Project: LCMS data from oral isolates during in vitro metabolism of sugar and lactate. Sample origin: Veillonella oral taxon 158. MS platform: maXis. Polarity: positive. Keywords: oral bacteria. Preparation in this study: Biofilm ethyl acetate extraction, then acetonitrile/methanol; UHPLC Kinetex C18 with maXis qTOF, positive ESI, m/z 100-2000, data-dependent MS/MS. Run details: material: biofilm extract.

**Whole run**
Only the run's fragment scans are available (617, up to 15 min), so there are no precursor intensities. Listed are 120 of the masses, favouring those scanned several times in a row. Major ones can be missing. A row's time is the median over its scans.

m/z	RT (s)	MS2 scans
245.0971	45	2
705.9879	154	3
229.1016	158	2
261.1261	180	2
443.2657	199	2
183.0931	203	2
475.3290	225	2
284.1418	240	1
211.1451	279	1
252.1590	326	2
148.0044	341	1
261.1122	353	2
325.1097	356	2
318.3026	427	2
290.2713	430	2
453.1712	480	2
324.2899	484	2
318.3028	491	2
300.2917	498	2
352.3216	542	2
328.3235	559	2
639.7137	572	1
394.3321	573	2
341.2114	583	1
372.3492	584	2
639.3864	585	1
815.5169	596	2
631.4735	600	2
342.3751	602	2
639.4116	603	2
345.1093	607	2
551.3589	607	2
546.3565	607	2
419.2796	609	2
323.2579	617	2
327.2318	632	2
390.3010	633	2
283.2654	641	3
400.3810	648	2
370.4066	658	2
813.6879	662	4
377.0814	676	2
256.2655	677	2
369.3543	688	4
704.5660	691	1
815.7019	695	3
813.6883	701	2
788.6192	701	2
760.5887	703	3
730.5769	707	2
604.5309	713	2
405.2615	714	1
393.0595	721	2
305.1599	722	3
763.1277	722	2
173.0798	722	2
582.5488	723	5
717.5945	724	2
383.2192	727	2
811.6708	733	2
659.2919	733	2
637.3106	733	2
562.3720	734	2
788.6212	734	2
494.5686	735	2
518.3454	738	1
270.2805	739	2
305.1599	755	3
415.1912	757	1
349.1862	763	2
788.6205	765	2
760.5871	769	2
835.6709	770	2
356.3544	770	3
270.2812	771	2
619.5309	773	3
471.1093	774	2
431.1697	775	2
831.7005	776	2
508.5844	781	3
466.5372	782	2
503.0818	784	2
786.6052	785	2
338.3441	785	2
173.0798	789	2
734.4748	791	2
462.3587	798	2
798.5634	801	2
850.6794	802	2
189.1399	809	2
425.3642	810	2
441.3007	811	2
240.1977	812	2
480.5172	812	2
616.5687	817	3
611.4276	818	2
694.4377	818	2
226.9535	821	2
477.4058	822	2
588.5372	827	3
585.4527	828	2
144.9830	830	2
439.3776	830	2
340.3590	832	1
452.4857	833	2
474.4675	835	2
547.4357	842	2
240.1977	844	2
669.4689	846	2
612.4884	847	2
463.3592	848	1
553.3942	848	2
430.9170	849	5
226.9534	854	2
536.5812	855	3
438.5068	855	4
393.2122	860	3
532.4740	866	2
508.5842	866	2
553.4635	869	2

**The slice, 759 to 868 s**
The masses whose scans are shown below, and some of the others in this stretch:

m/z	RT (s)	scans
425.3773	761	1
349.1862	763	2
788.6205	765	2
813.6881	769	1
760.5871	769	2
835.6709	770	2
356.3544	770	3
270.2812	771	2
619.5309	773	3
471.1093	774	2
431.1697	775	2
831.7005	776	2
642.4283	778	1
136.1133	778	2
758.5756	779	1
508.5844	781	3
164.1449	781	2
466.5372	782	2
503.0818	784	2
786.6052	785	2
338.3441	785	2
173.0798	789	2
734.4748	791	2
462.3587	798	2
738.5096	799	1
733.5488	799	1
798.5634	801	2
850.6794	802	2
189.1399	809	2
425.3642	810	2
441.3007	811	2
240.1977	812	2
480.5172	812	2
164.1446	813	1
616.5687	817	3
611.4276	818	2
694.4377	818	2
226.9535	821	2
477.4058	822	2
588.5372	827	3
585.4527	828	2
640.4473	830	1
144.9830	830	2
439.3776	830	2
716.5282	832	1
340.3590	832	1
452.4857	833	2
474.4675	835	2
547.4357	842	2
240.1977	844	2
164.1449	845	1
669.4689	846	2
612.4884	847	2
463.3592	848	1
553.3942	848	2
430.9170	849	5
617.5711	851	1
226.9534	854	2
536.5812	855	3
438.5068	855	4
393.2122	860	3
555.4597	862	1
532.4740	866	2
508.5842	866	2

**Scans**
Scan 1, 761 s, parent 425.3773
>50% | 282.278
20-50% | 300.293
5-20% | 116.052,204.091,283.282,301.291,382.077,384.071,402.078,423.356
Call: Ion C25H49N2O3+, likely [M+H]+ of C25H48N2O3; structure open. This scan alone may not settle the call. Estimated probability 0.72.
Fragment ions: 301.291 = C22H37+ | 300.293 = C18H38NO2+ | 282.278 = C18H36NO+

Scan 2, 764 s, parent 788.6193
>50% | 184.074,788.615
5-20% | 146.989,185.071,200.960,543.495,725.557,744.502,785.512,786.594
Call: PC 36:1, C44H86NO8P, [M+H]+; phosphatidylcholine by its class-specific fragments.

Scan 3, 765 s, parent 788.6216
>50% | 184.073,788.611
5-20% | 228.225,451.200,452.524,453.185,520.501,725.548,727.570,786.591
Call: [M+H]+ of PC 36:1, C44H86NO8P (rule-based lipid annotation).
Fragment ions: 788.611 = C44H87NO8P+ precursor | 727.570 = C42H80O7P+ | 725.548 = C42H78O7P+ | 184.073 = C5H15NO4P+

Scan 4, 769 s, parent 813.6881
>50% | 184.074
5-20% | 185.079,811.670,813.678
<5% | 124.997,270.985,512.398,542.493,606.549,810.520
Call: SM 42:2;O2, C47H93N2O6P, [M+H]+; sphingomyelin by its class-specific fragments.

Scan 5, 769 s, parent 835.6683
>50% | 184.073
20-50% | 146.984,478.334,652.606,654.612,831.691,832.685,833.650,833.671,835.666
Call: Appears at about the same time as scan 4, and the two masses fit one molecule, C47H93N2O6P, as [M+H]+ there and [M+Na]+ here. So this ion is probably C47H93N2NaO6P+.
Fragment ions: 835.666 = C47H93N2NaO6P+ precursor | 146.984 = C4H4O4P+

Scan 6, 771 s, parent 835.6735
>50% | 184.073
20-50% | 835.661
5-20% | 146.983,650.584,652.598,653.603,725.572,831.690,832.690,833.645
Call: Appears at about the same time as scan 4, and the two masses fit one molecule, C47H93N2O6P, as [M+H]+ there and [M+Na]+ here. The ion is then C47H93N2NaO6P+.

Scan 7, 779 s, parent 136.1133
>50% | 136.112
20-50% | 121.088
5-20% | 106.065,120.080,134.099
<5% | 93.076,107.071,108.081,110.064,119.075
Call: The ion is C9H14N+. Estimated probability 1.00. Likely class: Pyridines and derivatives.
Fragment ions: 136.112 = C9H14N+ precursor | 120.080 = C8H10N+ | 108.081 = C7H10N+ | 106.065 = C7H8N+

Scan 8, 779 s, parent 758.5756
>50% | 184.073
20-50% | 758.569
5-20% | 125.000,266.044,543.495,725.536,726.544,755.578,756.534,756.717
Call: Fragments are those of a phosphatidylcholine. Mass fits PC 34:2, C42H80NO8P, as [M+H]+.
Fragment ions: 758.569 = C42H81NO8P+ precursor | 726.544 = C41H77NO7P+ | 125.000 = C2H6O4P+

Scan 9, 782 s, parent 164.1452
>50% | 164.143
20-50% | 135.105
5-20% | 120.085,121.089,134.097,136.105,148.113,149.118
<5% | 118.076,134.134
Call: Ion C11H18N+, likely [M+H]+ of C11H17N; structure open. Estimated probability 0.96. Likely class: Pyridines and derivatives.
Fragment ions: 164.143 = C11H18N+ precursor | 148.113 = C10H14N+ | 134.097 = C9H12N+

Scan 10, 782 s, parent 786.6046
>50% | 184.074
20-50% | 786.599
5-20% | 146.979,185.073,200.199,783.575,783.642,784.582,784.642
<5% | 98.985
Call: The ion is C44H85NO8P+. Estimated probability 0.91. Likely class: Glycerophospholipids.
Fragment ions: 786.599 = C44H85NO8P+ precursor | 200.199 = C12H26NO+ | 98.985 = H4O4P+

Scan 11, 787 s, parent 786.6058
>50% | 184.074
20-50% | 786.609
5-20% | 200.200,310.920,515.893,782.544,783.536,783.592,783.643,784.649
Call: The ion is C44H85NO8P+. Estimated probability 1.00. Likely class: Glycerophospholipids.
Fragment ions: 200.200 = C12H26NO+

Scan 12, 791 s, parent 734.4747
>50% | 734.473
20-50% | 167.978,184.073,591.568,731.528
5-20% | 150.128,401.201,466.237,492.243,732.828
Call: Formula only (level 4): ion C41H69NO8P+; adduct uncertain.
Fragment ions: 734.473 = C41H69NO8P+ precursor | 466.237 = C24H37NO6P+ | 184.073 = C5H15NO4P+ | 150.128 = C10H16N+

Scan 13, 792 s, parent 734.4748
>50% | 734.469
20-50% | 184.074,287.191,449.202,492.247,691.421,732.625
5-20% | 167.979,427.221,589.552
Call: The ion is best explained as C41H69NO8P+.
Fragment ions: 734.469 = C41H69NO8P+ precursor | 492.247 = C26H39NO6P+ | 427.221 = C22H36O6P+

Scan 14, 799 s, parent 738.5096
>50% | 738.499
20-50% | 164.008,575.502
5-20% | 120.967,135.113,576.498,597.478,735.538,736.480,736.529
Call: A weak lead: PE 34:2, C39H74NO8P, [M+Na]+. This scan alone may not settle the call. Estimated probability 0.69.
Fragment ions: 738.499 = C39H74NNaO8P+ precursor | 164.008 = C2H8NNaO4P+ | 120.967 = C2H2O4P+

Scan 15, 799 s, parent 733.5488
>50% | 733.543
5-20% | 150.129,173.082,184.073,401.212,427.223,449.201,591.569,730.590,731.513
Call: Comes out with scan 14, and the two masses fit one molecule, C39H74NO8P, as [M+Na]+ there and [M+NH4]+ here. A weak lead: PE 34:2, C39H74NO8P, [M+NH4]+. Another ion of the same compound would help confirm this. Estimated probability 0.61.
Fragment ions: 733.543 = C39H78N2O8P+ precursor | 427.223 = C17H36N2O8P+ | 184.073 = C5H15NO4P+ | 150.129 = C10H16N+

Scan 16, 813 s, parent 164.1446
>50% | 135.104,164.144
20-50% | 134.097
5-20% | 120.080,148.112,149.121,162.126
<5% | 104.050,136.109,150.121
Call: Ion C11H18N+, likely [M+H]+ of C11H17N; structure open. Estimated probability 0.98. Likely class: Pyridines and derivatives.
Fragment ions: 164.144 = C11H18N+ precursor | 148.112 = C10H14N+ | 134.097 = C9H12N+ | 120.080 = C8H10N+

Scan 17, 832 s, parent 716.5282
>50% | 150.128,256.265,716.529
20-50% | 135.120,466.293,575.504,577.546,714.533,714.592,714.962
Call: PE 34:2, C39H74NO8P, [M+H]+; phosphatidylethanolamine by its class-specific fragments.
Fragment ions: 716.529 = C39H75NO8P+ precursor | 575.504 = C37H67O4+ | 466.293 = C22H45NO7P+ | 256.265 = C16H34NO+ | 150.128 = C10H16N+

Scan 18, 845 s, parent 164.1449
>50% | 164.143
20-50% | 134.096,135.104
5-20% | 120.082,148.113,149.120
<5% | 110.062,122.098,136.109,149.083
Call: Ion C11H18N+, likely [M+H]+ of C11H17N; structure open. Estimated probability 0.97. Likely class: Pyridines and derivatives.
Fragment ions: 164.143 = C11H18N+ precursor | 148.113 = C10H14N+ | 134.096 = C9H12N+ | 122.098 = C8H12N+ | 120.082 = C8H10N+

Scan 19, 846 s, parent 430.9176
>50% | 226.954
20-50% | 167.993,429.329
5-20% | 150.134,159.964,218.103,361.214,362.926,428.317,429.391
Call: Reads as salt cluster ion. This scan alone may not settle the call. Estimated probability 0.63.

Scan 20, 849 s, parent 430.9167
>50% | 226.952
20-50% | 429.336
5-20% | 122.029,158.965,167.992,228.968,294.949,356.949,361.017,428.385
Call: Reads as salt cluster ion. This scan alone may not settle the call. Estimated probability 0.71.

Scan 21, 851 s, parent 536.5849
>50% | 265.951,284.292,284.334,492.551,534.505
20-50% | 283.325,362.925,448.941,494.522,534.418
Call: Tentative composition C36H74NO+. This scan alone may not settle the call.

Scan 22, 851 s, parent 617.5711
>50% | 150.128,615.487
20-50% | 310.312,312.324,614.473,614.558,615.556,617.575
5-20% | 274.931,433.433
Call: Fragments with one fitting formula: 150.128 C10H16N+.

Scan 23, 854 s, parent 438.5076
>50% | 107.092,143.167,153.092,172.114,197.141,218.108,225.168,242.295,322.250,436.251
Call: Tentative composition C30H64N+. This scan alone may not settle the call.

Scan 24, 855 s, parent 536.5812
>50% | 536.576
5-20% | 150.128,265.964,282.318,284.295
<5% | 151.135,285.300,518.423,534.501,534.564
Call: Tentative composition C36H74NO+. This scan alone may not settle the call.

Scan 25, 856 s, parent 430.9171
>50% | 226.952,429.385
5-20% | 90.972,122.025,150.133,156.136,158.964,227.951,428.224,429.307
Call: Reads as salt cluster ion. This scan alone may not settle the call. Estimated probability 0.70.

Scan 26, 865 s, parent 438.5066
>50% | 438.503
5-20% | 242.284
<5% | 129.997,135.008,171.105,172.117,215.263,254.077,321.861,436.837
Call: Tentative composition C30H64N+. This scan alone may not settle the call.

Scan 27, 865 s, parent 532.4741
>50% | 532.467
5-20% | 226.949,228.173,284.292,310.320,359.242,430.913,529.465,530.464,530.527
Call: Tentative composition C32H63NNaO3+. Another ion of the same compound would help confirm this.

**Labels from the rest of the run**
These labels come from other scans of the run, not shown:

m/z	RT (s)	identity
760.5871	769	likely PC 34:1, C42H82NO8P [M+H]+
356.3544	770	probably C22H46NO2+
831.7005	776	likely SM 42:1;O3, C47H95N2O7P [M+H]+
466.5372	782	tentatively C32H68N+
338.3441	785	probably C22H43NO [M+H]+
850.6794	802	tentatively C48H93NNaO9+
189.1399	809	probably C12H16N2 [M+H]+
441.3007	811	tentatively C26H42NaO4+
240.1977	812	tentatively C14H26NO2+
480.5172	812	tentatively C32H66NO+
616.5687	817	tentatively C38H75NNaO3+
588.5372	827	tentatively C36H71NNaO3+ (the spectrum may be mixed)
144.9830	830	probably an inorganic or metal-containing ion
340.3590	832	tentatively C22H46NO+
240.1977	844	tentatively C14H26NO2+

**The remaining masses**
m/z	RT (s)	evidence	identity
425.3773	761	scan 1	probably C25H48N2O3 [M+H]+
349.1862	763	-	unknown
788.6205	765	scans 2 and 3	PC 36:1, C44H86NO8P [M+H]+
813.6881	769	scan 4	SM 42:2;O2, C47H93N2O6P [M+H]+
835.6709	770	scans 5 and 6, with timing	probably [M+Na]+ of the molecule that gives 813.6881 (SM 42:2;O2)
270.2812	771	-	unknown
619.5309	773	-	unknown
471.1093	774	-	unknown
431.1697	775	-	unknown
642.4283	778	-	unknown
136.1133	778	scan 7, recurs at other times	C9H14N+ (perhaps background, or a peak's tail)
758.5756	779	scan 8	PC 34:2, C42H80NO8P [M+H]+
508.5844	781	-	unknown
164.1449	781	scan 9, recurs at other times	probably C11H17N [M+H]+ (perhaps background, or a peak's tail)
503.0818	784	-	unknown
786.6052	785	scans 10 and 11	C44H85NO8P+
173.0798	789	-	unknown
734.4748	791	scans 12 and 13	C41H69NO8P+
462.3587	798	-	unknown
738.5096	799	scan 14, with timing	probably [M+Na]+ of the molecule that gives 733.5488 (tentatively PE 34:2)
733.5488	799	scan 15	tentatively PE 34:2, C39H74NO8P [M+NH4]+
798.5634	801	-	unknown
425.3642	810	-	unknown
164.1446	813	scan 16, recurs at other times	probably C11H17N [M+H]+ (perhaps background, or a peak's tail)
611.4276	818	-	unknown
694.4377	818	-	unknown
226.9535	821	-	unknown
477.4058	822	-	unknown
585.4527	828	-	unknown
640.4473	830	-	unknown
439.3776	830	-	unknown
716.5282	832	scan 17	PE 34:2, C39H74NO8P [M+H]+
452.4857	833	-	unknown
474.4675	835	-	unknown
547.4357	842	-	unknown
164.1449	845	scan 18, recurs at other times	probably C11H17N [M+H]+ (perhaps background, or a peak's tail)
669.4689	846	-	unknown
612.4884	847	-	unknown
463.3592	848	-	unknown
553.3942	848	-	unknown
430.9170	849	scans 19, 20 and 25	probably a salt cluster ion
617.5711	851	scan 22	unknown
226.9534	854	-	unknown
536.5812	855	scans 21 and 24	tentatively C36H74NO+
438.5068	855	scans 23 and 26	tentatively C30H64N+
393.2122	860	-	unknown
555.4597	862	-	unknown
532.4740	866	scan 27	tentatively C32H63NNaO3+
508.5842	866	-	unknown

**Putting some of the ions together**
- At 769 s, 2 masses probably come from one molecule, SM 42:2;O2 (C47H93N2O6P): 813.6881 [M+H]+ and 835.6709 [M+Na]+.
- At 799 s, 2 masses probably come from one molecule, tentatively PE 34:2 (C39H74NO8P): 733.5488 [M+NH4]+ and 738.5096 [M+Na]+.